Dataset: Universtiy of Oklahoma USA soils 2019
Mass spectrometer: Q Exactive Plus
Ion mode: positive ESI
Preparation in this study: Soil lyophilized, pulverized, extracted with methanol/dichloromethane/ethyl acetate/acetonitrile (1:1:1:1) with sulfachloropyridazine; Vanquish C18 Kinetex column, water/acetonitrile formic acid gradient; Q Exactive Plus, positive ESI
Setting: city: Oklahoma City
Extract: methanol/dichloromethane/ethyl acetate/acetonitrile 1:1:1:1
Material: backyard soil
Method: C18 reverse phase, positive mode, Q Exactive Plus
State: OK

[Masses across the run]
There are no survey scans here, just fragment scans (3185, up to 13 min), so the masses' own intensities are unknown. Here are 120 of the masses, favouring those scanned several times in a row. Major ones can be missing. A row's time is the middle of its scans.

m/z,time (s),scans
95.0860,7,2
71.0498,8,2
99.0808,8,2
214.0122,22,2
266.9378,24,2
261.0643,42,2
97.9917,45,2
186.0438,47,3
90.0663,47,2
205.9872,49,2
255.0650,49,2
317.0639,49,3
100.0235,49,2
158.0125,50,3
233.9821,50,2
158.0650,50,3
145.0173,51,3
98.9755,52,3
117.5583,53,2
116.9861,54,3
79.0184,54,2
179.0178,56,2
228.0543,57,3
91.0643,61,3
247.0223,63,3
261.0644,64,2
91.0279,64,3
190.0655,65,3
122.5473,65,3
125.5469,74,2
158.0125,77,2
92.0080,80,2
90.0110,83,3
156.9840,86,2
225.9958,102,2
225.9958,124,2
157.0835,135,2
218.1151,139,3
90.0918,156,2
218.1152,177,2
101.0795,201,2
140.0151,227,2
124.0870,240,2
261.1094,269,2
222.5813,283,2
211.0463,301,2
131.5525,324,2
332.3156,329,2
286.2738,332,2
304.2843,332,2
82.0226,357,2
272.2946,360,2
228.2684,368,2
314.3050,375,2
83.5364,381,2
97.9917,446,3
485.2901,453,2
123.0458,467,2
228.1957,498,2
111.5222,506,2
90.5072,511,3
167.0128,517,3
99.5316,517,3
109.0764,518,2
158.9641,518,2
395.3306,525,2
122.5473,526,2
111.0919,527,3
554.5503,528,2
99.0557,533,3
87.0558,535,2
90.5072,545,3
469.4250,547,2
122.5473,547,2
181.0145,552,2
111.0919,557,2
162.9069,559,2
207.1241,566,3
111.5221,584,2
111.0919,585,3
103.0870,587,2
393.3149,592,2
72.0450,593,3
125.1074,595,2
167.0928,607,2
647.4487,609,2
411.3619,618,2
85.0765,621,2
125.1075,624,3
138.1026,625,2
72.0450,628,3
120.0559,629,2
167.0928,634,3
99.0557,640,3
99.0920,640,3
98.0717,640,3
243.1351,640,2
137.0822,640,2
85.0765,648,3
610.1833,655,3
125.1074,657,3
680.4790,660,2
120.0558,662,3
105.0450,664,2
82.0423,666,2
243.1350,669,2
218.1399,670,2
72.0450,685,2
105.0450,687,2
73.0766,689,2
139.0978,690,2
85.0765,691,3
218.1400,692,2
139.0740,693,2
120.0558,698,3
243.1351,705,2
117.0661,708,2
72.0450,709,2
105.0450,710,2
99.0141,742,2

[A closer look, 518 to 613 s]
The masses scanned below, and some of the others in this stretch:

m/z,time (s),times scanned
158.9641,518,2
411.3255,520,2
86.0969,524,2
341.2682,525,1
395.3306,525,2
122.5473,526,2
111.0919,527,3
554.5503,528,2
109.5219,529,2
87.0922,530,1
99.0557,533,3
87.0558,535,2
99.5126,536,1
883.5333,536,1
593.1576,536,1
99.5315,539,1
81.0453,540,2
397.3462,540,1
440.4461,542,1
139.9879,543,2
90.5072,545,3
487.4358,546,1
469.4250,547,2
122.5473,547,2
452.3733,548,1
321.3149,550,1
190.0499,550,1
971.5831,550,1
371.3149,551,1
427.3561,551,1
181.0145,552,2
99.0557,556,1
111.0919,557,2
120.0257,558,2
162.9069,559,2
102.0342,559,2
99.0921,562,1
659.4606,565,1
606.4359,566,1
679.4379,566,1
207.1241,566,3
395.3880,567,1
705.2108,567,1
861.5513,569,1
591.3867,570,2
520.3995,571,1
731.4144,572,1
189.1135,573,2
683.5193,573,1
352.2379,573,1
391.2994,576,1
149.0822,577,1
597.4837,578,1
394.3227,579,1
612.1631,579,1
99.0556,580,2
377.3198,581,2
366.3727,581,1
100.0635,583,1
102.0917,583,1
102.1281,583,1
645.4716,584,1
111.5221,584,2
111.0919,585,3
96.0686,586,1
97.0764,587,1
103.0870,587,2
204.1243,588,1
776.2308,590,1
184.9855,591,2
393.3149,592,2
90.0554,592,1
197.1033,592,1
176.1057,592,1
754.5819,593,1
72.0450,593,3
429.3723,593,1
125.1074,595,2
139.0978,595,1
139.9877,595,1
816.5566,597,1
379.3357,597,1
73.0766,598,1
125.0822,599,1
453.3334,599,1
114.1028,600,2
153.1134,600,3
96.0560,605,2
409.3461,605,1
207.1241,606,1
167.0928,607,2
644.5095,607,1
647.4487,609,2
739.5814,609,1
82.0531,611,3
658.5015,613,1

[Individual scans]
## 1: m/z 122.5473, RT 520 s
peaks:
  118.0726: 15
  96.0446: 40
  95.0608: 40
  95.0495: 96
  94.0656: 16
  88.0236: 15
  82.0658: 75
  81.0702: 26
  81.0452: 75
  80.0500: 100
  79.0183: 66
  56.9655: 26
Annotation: Unknown.

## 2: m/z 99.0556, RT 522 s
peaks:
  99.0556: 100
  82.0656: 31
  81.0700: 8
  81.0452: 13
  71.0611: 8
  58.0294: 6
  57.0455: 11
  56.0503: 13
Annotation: Ion C4H7N2O+, likely [M+H]+ of C4H6N2O; structure open. (p = 0.81).
Peaks:
- 99.0556 = C4H7N2O+ (precursor)
- 81.0452 = C4H5N2+ loss of H2O
- 71.0611 = C3H7N2+ loss of CO
- 58.0294 = C2H4NO+ loss of C2H3N
- 57.0455 = C2H5N2+ loss of C2H2O
- 56.0503 = C3H6N+ loss of HNCO

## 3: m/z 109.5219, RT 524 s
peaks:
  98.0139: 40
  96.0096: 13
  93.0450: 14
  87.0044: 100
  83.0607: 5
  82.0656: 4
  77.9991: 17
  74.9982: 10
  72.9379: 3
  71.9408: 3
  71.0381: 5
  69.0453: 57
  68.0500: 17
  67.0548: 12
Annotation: Unknown.

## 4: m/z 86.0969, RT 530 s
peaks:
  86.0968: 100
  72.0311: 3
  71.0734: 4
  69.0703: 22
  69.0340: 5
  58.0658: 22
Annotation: Ion C5H12N+, likely [M+H]+ of C5H11N; structure open. (p = 0.88).
Peaks:
- 86.0968 = C5H12N+ (precursor)
- 69.0703 = C5H9+ loss of NH3
- 58.0658 = C3H8N+ loss of C2H4
Candidates for C5H11N [M+H]+, with the chance of each:
- Piperidine, C1CCNCC1, p=20%
- 3-methylbutan-1-imine, CC(C)CC=N, p=10%
- 2-methylbutan-1-imine, CCC(C)C=N, p=4%
- other, p=66%

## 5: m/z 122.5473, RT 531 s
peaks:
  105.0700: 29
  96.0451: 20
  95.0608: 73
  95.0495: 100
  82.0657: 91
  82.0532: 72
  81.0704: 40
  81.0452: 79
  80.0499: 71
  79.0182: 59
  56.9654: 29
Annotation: No confident match or formula.

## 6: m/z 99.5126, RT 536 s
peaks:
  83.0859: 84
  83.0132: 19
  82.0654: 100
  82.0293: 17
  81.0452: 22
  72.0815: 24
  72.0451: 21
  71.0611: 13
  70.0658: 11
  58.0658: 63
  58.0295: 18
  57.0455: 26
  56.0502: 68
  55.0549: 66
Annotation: Not annotated.

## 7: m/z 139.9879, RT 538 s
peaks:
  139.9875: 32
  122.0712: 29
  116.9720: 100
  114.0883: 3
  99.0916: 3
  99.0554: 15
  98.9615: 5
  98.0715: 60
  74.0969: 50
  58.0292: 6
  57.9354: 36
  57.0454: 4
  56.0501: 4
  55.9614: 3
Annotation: No confident match or formula.

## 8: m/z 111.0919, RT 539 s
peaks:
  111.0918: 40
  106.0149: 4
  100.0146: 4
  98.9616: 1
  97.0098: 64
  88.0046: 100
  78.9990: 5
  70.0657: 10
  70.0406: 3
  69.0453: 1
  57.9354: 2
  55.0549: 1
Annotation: Ion formula C6H11N2+; adduct and structure open. This scan alone may not settle the call. Much of the strong signal is not assigned to this ion.

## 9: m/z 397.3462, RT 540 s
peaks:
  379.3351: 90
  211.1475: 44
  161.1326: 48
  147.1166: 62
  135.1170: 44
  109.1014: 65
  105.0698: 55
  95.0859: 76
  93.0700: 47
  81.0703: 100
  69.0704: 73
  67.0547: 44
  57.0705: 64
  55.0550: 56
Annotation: C28H44O, [M+H]+: ergocalciferol or an isomer (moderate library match). C=C1CCC(O)CC1=CC=C1CCCC2(C)C1CCC2C(C)C=CC(C)C(C)C.
Peaks:
- 379.3351 = C28H43+ loss of H2O
- 161.1326 = C12H17+
- 147.1166 = C11H15+
- 135.1170 = C10H15+
- 109.1014 = C8H13+
- 105.0698 = C8H9+
- 95.0859 = C7H11+
- 93.0700 = C7H9+
- 81.0703 = C6H9+
- 69.0704 = C5H9+
- 67.0547 = C5H7+
- 57.0705 = C4H9+
- 55.0550 = C4H7+

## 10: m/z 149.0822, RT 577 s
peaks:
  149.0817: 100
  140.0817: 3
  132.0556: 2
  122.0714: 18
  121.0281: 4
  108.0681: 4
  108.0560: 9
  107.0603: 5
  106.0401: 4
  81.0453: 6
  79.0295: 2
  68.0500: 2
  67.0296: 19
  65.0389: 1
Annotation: Ion formula C7H9N4+; adduct and structure open. (p = 1.00).
Peaks:
- 149.0817 = C7H9N4+ (precursor)
- 132.0556 = C7H6N3+ loss of NH3
- 122.0714 = C6H8N3+ loss of HCN
- 108.0681 = C6H8N2+•
- 108.0560 = C5H6N3+ loss of C2H3N
- 107.0603 = C6H7N2+ loss of CH2N2
- 106.0401 = C5H4N3+ loss of C2H5N
- 81.0453 = C4H5N2+ loss of C3H4N2
- 79.0295 = C4H3N2+ loss of C3H6N2
- 68.0500 = C4H6N+ loss of C3H3N3
- 67.0296 = C3H3N2+ loss of C4H6N2
- 65.0389 = C5H5+ loss of C2H4N4

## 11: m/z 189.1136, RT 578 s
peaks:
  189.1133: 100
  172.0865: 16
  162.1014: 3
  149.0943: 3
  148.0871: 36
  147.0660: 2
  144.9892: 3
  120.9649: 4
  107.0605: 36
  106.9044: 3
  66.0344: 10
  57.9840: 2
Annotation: Ion formula C10H13N4+; adduct and structure open. (p = 0.99).
Peaks:
- 189.1133 = C10H13N4+ (precursor)
- 172.0865 = C10H10N3+ loss of NH3
- 148.0871 = C8H10N3+ loss of C2H3N
- 147.0660 = C7H7N4+ loss of C3H6
- 107.0605 = C6H7N2+ loss of C4H6N2
- 66.0344 = C4H4N+

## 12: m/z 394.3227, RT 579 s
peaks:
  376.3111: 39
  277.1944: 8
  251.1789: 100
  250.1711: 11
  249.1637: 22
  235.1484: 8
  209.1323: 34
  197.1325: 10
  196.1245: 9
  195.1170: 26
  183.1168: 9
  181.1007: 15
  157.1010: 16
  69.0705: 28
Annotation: Small ions: 157.1010 C12H13+, 69.0705 C5H9+.

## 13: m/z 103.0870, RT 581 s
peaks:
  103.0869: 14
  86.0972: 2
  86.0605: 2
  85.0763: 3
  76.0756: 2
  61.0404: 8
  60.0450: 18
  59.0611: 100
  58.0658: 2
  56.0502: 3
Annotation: Ion C4H11N2O+, likely [M+H]+ of C4H10N2O; structure open. (p = 0.92).
Peaks:
- 103.0869 = C4H11N2O+ (precursor)
- 60.0450 = C2H6NO+ loss of C2H5N
- 59.0611 = C2H7N2+ loss of C2H4O
Candidates for C4H10N2O [M+H]+, with the chance of each:
- 2,5-dimethyl-1,3,4-oxadiazolidine, CC1NNC(C)O1, p=9%
- 3,5-dimethyl-1,2,4-oxadiazolidine, CC1NOC(C)N1, p=3%
- other, p=88%

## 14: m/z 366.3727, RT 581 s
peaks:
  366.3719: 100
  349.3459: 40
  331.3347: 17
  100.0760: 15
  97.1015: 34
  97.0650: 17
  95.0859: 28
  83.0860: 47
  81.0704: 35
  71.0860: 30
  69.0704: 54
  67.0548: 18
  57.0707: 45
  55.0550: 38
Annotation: Ion C24H48NO+, likely [M+H]+ of C24H47NO; structure open. (p = 0.94).
Peaks:
- 366.3719 = C24H48NO+ (precursor)
- 349.3459 = C24H45O+ loss of NH3
- 100.0760 = C5H10NO+
- 97.1015 = C7H13+
- 97.0650 = C6H9O+
- 95.0859 = C7H11+
- 83.0860 = C6H11+
- 81.0704 = C6H9+
- 71.0860 = C5H11+
- 69.0704 = C5H9+
- 67.0548 = C5H7+
- 57.0707 = C4H9+
- 55.0550 = C4H7+

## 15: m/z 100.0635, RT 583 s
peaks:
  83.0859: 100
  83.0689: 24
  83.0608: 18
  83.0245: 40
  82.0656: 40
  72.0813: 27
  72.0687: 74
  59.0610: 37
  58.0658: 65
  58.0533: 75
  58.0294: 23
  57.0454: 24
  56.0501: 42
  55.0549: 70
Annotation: Precursor loses CO to 72.0687, C2H2O to 58.0533. Small ions: 83.0608 C4H7N2+, 59.0610 C2H7N2+, 58.0658 C3H8N+, 58.0294 C2H4NO+, 57.0454 C2H5N2+, 56.0501 C3H6N+, 55.0549 C4H7+.

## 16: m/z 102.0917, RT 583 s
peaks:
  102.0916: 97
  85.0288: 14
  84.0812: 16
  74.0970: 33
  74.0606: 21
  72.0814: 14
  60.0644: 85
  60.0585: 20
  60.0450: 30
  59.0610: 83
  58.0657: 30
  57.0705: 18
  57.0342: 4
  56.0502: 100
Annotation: Ion formula C5H12NO+; adduct and structure open. (p = 0.96).
Peaks:
- 102.0916 = C5H12NO+ (precursor)
- 84.0812 = C5H10N+ loss of H2O
- 74.0970 = C4H12N+ loss of CO
- 74.0606 = C3H8NO+ loss of C2H4
- 72.0814 = C4H10N+ loss of CH2O
- 60.0450 = C2H6NO+ loss of C3H6
- 58.0657 = C3H8N+ loss of C2H4O
- 57.0705 = C4H9+ loss of CH3NO
- 57.0342 = C3H5O+ loss of C2H7N
- 56.0502 = C3H6N+ loss of C2H6O

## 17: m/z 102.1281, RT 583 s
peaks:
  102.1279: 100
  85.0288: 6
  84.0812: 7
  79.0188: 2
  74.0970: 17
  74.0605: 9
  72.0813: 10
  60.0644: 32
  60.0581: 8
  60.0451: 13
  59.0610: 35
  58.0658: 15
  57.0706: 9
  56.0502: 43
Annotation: Ion formula C6H16N+; adduct and structure open.

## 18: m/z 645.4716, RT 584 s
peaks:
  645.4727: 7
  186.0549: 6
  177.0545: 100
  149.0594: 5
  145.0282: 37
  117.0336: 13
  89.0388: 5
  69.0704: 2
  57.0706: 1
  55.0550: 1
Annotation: Best ion formula, uncertain: C39H65O7+. (p = 0.87).
Peaks:
- 645.4727 = C39H65O7+ (precursor)
- 177.0545 = C10H9O3+
- 149.0594 = C9H9O2+
- 145.0282 = C9H5O2+
- 117.0336 = C8H5O+
- 89.0388 = C7H5+

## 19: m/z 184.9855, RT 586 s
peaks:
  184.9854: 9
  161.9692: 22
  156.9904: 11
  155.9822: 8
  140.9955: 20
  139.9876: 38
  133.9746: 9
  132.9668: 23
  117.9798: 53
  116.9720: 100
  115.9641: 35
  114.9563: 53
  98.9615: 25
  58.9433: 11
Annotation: Reads as inorganic or metal-containing ion. (p = 0.80)

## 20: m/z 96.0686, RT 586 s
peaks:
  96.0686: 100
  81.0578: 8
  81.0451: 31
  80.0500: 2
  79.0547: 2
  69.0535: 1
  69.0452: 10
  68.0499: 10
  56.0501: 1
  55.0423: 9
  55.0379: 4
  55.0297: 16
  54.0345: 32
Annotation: Small ions: 81.0451 C4H5N2+, 80.0500 C5H6N+, 69.0452 C3H5N2+, 68.0499 C4H6N+, 55.0297 C2H3N2+, 54.0345 C3H4N+.

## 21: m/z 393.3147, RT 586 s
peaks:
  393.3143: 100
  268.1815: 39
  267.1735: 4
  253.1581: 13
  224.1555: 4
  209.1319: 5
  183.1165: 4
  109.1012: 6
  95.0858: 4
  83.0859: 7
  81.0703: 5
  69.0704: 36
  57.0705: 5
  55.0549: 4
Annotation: [M+H]+ of C28H40O; best candidate, uncertain: Ergosta-4,6,8(14),22-tetraen-3-one, CC(C)C(C)C=CC(C)C1CCC2=C3C=CC4=CC(=O)CCC4(C)C3CCC21C. (p = 0.66).
Peaks:
- 393.3143 = C28H41O+ (precursor)
- 268.1815 = C19H24O+•
- 253.1581 = C18H21O+
- 209.1319 = C16H17+
- 183.1165 = C14H15+
- 109.1012 = C8H13+
- 95.0858 = C7H11+
- 83.0859 = C6H11+
- 81.0703 = C6H9+
- 69.0704 = C5H9+
- 57.0705 = C4H9+
- 55.0549 = C4H7+
Candidates for C28H40O [M+H]+, with the chance of each:
- Ergosta-4,6,8(14),22-tetraen-3-one, CC(C)C(C)C=CC(C)C1CCC2=C3C=CC4=CC(=O)CCC4(C)C3CCC21C, p=66%
- other, p=34%

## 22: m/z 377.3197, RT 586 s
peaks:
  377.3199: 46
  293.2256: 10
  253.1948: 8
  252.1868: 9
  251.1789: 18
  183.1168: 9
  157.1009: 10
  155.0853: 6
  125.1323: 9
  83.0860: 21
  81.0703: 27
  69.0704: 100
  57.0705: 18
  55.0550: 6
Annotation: Ion formula C28H41+; adduct and structure open. (p = 1.00).
Peaks:
- 377.3199 = C28H41+ (precursor)
- 293.2256 = C22H29+ loss of C6H12
- 253.1948 = C19H25+
- 251.1789 = C19H23+
- 183.1168 = C14H15+
- 157.1009 = C12H13+
- 155.0853 = C12H11+
- 125.1323 = C9H17+
- 83.0860 = C6H11+
- 81.0703 = C6H9+
- 69.0704 = C5H9+
- 57.0705 = C4H9+
- 55.0550 = C4H7+

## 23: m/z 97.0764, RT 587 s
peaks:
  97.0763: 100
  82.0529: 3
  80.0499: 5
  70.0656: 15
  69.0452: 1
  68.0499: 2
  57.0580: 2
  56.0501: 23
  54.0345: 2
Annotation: Ion formula C5H9N2+; adduct and structure open. (p = 1.00).
Peaks:
- 97.0763 = C5H9N2+ (precursor)
- 80.0499 = C5H6N+ loss of NH3
- 70.0656 = C4H8N+ loss of HCN
- 68.0499 = C4H6N+ loss of CH3N
- 56.0501 = C3H6N+ loss of C2H3N
- 54.0345 = C3H4N+ loss of C2H5N

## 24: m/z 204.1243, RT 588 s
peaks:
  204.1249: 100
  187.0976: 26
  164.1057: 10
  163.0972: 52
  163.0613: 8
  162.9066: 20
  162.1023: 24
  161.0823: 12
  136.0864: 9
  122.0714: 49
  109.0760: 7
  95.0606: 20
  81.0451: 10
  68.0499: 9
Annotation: Ion formula C10H14N5+; adduct and structure open. (p = 0.99).
Peaks:
- 204.1249 = C10H14N5+ (precursor)
- 187.0976 = C10H11N4+ loss of NH3
- 164.1057 = C8H12N4+•
- 163.0972 = C8H11N4+ loss of C2H3N
- 162.1023 = C9H12N3+ loss of CH2N2
- 161.0823 = C8H9N4+ loss of C2H5N
- 136.0864 = C7H10N3+ loss of C3H4N2
- 122.0714 = C6H8N3+ loss of C4H6N2
- 109.0760 = C6H9N2+ loss of C4H5N3
- 95.0606 = C5H7N2+
- 81.0451 = C4H5N2+
- 68.0499 = C4H6N+

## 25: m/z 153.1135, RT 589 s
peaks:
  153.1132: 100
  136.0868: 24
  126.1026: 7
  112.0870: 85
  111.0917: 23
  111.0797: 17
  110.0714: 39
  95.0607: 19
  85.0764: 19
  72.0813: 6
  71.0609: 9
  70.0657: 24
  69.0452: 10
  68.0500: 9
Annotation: Ion formula C7H13N4+; adduct and structure open. (p = 1.00).
Peaks:
- 153.1132 = C7H13N4+ (precursor)
- 136.0868 = C7H10N3+ loss of NH3
- 126.1026 = C6H12N3+ loss of HCN
- 112.0870 = C5H10N3+ loss of C2H3N
- 111.0917 = C6H11N2+ loss of CH2N2
- 110.0714 = C5H8N3+ loss of C2H5N
- 95.0607 = C5H7N2+ loss of C2H6N2
- 85.0764 = C4H9N2+ loss of C3H4N2
- 72.0813 = C4H10N+ loss of C3H3N3
- 71.0609 = C3H7N2+ loss of C4H6N2
- 70.0657 = C4H8N+ loss of C3H5N3
- 69.0452 = C3H5N2+ loss of C4H8N2
- 68.0500 = C4H6N+ loss of C3H7N3

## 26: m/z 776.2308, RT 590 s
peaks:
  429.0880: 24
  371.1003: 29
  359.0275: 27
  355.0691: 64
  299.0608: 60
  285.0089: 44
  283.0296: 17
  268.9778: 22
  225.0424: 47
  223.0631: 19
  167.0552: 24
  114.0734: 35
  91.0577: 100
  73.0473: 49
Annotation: Reads as siloxane background ion. (p = 0.95)

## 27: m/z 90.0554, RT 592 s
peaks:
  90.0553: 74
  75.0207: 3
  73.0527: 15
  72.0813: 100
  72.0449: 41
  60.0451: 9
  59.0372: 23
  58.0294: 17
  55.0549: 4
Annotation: Best ion formula, uncertain: C3H8NO2+.

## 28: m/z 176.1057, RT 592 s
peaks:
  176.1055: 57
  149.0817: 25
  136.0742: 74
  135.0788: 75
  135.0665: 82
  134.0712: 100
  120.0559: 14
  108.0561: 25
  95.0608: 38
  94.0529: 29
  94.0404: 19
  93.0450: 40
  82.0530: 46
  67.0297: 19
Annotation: Small ions: 134.0712 C7H8N3+, 120.0559 C6H6N3+.

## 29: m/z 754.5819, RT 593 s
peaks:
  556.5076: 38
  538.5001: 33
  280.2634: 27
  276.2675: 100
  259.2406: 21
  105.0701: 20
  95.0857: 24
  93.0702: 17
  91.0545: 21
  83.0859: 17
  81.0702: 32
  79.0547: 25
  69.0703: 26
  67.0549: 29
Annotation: Ion formula C43H80NO9+; adduct and structure open. (p = 0.92).
Peaks:
- 280.2634 = C18H34NO+
- 105.0701 = C8H9+
- 95.0857 = C7H11+
- 93.0702 = C7H9+
- 91.0545 = C7H7+
- 83.0859 = C6H11+
- 81.0702 = C6H9+
- 79.0547 = C6H7+
- 69.0703 = C5H9+
- 67.0549 = C5H7+

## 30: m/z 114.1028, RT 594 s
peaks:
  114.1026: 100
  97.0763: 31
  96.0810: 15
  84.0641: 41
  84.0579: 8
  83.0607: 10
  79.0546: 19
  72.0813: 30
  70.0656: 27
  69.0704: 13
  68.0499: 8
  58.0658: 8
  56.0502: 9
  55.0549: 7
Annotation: Ion formula C5H12N3+; adduct and structure open. (p = 0.99).
Peaks:
- 114.1026 = C5H12N3+ (precursor)
- 97.0763 = C5H9N2+ loss of NH3
- 83.0607 = C4H7N2+ loss of CH5N
- 72.0813 = C4H10N+ loss of CH2N2
- 70.0656 = C4H8N+ loss of CH4N2
- 68.0499 = C4H6N+ loss of CH6N2
- 58.0658 = C3H8N+ loss of C2H4N2
- 56.0502 = C3H6N+ loss of C2H6N2
- 55.0549 = C4H7+ loss of CH5N3

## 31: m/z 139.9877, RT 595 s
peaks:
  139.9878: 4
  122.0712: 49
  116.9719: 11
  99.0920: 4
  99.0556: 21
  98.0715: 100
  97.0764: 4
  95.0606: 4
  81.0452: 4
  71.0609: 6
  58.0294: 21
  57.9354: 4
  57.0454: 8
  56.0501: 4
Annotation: No annotation.

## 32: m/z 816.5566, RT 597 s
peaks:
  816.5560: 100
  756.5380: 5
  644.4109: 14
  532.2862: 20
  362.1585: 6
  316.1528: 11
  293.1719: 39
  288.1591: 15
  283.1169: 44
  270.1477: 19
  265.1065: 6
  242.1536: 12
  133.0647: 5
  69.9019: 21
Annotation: Precursor loses C2H4O2 to 756.5380.

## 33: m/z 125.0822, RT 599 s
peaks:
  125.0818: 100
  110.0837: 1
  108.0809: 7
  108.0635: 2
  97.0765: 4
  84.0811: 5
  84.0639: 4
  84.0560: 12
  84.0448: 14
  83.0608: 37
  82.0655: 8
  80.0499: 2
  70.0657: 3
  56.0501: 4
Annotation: Small ions: 108.0809 C7H10N+, 97.0765 C5H9N2+, 84.0811 C5H10N+, 84.0448 C4H6NO+, 83.0608 C4H7N2+, 82.0655 C5H8N+, 80.0499 C5H6N+, 70.0657 C4H8N+, 56.0501 C3H6N+.

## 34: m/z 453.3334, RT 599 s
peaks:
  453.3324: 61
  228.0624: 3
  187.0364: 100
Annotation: Best ion formula, uncertain: C28H46NaO3+. This ion alone may not settle the call. (p = 0.64).
Peaks:
- 453.3324 = C28H46NaO3+ (precursor)
- 187.0364 = C9H8NaO3+

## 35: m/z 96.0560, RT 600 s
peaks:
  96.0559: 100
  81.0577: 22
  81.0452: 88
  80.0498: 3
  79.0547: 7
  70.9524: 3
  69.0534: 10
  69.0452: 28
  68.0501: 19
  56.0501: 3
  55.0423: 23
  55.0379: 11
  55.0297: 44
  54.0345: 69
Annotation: Best ion formula, uncertain: C4H6N3+. (p = 0.70).
Peaks:
- 96.0559 = C4H6N3+ (precursor)
- 69.0452 = C3H5N2+ loss of HCN
- 55.0297 = C2H3N2+ loss of C2H3N
- 54.0345 = C3H4N+ loss of CH2N2
Candidates for C4H5N3 [M+H]+, with the chance of each:
- 2-aminopyrimidine, Nc1ncccn1, p=14%
- other, p=86%

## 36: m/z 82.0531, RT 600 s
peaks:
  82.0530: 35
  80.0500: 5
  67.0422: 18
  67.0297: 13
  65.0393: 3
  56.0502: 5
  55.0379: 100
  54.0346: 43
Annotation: Small ions: 67.0297 C3H3N2+, 54.0346 C3H4N+.

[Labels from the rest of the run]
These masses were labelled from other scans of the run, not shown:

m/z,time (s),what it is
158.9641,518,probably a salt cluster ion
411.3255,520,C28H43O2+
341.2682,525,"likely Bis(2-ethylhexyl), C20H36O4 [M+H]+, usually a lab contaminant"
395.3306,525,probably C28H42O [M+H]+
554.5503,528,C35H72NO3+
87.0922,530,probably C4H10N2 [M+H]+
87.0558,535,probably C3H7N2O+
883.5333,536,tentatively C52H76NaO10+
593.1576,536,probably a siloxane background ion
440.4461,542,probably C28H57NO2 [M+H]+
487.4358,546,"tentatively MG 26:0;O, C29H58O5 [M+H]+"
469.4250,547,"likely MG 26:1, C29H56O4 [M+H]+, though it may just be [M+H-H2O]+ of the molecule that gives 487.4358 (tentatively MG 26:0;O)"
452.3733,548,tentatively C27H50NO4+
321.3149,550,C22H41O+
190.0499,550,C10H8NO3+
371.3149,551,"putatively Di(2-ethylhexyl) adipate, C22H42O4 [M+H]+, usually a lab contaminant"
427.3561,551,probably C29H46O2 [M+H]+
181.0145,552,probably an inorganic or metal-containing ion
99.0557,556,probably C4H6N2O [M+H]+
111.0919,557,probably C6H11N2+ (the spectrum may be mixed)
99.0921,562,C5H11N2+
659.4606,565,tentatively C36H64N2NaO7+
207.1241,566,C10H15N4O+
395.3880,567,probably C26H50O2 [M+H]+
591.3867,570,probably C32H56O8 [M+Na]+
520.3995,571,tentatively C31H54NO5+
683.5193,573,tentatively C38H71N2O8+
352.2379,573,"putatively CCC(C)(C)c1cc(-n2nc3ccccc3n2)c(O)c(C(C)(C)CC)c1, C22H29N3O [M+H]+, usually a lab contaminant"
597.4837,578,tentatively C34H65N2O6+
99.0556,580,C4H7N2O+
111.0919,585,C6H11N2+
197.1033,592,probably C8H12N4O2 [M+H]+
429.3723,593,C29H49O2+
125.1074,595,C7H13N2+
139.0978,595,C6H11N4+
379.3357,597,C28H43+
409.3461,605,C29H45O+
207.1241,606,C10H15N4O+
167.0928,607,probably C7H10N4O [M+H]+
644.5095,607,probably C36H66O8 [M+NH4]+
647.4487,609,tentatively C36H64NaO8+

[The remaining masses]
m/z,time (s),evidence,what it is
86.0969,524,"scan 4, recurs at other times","probably C5H11N [M+H]+ (perhaps background, or a peak's tail)"
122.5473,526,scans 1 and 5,not assigned
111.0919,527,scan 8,probably C6H11N2+ (the spectrum may be mixed)
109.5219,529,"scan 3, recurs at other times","not assigned (perhaps background, or a peak's tail)"
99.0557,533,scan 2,probably C4H6N2O [M+H]+
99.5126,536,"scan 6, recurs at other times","not assigned (perhaps background, or a peak's tail)"
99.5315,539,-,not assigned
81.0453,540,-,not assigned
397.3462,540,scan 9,"tentatively ergocalciferol or an isomer, C28H44O [M+H]+"
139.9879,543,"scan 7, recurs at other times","not assigned (perhaps background, or a peak's tail)"
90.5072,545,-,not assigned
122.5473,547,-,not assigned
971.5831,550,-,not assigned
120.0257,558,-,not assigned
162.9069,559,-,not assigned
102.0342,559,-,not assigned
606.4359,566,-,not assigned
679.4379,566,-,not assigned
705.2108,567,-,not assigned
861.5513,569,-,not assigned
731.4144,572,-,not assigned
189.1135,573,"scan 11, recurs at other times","C10H13N4+ (perhaps background, or a peak's tail)"
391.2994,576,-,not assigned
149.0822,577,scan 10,C7H9N4+
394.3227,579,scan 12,not assigned
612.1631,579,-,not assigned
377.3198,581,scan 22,C28H41+
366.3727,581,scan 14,probably C24H47NO [M+H]+
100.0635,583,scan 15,not assigned
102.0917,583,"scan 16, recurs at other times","C5H12NO+ (perhaps background, or a peak's tail)"
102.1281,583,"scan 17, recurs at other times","probably C6H16N+ (perhaps background, or a peak's tail)"
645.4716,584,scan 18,tentatively C39H65O7+
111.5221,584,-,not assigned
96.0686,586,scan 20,not assigned
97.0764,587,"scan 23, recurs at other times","C5H9N2+ (perhaps background, or a peak's tail)"
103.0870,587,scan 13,probably C4H10N2O [M+H]+
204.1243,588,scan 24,C10H14N5+
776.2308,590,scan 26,probably a siloxane background ion
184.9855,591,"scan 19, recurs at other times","probably an inorganic or metal-containing ion (perhaps background, or a peak's tail)"
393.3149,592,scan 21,"tentatively Ergosta-4,6,8(14),22-tetraen-3-one, C28H40O [M+H]+"
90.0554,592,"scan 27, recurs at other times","tentatively C3H8NO2+ (perhaps background, or a peak's tail)"
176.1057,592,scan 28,not assigned
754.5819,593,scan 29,C43H80NO9+
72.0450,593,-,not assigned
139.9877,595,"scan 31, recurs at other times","not assigned (perhaps background, or a peak's tail)"
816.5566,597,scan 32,not assigned
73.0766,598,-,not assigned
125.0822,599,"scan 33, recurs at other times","not assigned (perhaps background, or a peak's tail)"
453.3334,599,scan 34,tentatively C28H46NaO3+
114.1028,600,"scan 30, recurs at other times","C5H12N3+ (perhaps background, or a peak's tail)"
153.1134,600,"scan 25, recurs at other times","C7H13N4+ (perhaps background, or a peak's tail)"
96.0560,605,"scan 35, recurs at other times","tentatively C4H6N3+ (perhaps background, or a peak's tail)"
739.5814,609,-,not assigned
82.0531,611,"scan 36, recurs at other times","not assigned (perhaps background, or a peak's tail)"
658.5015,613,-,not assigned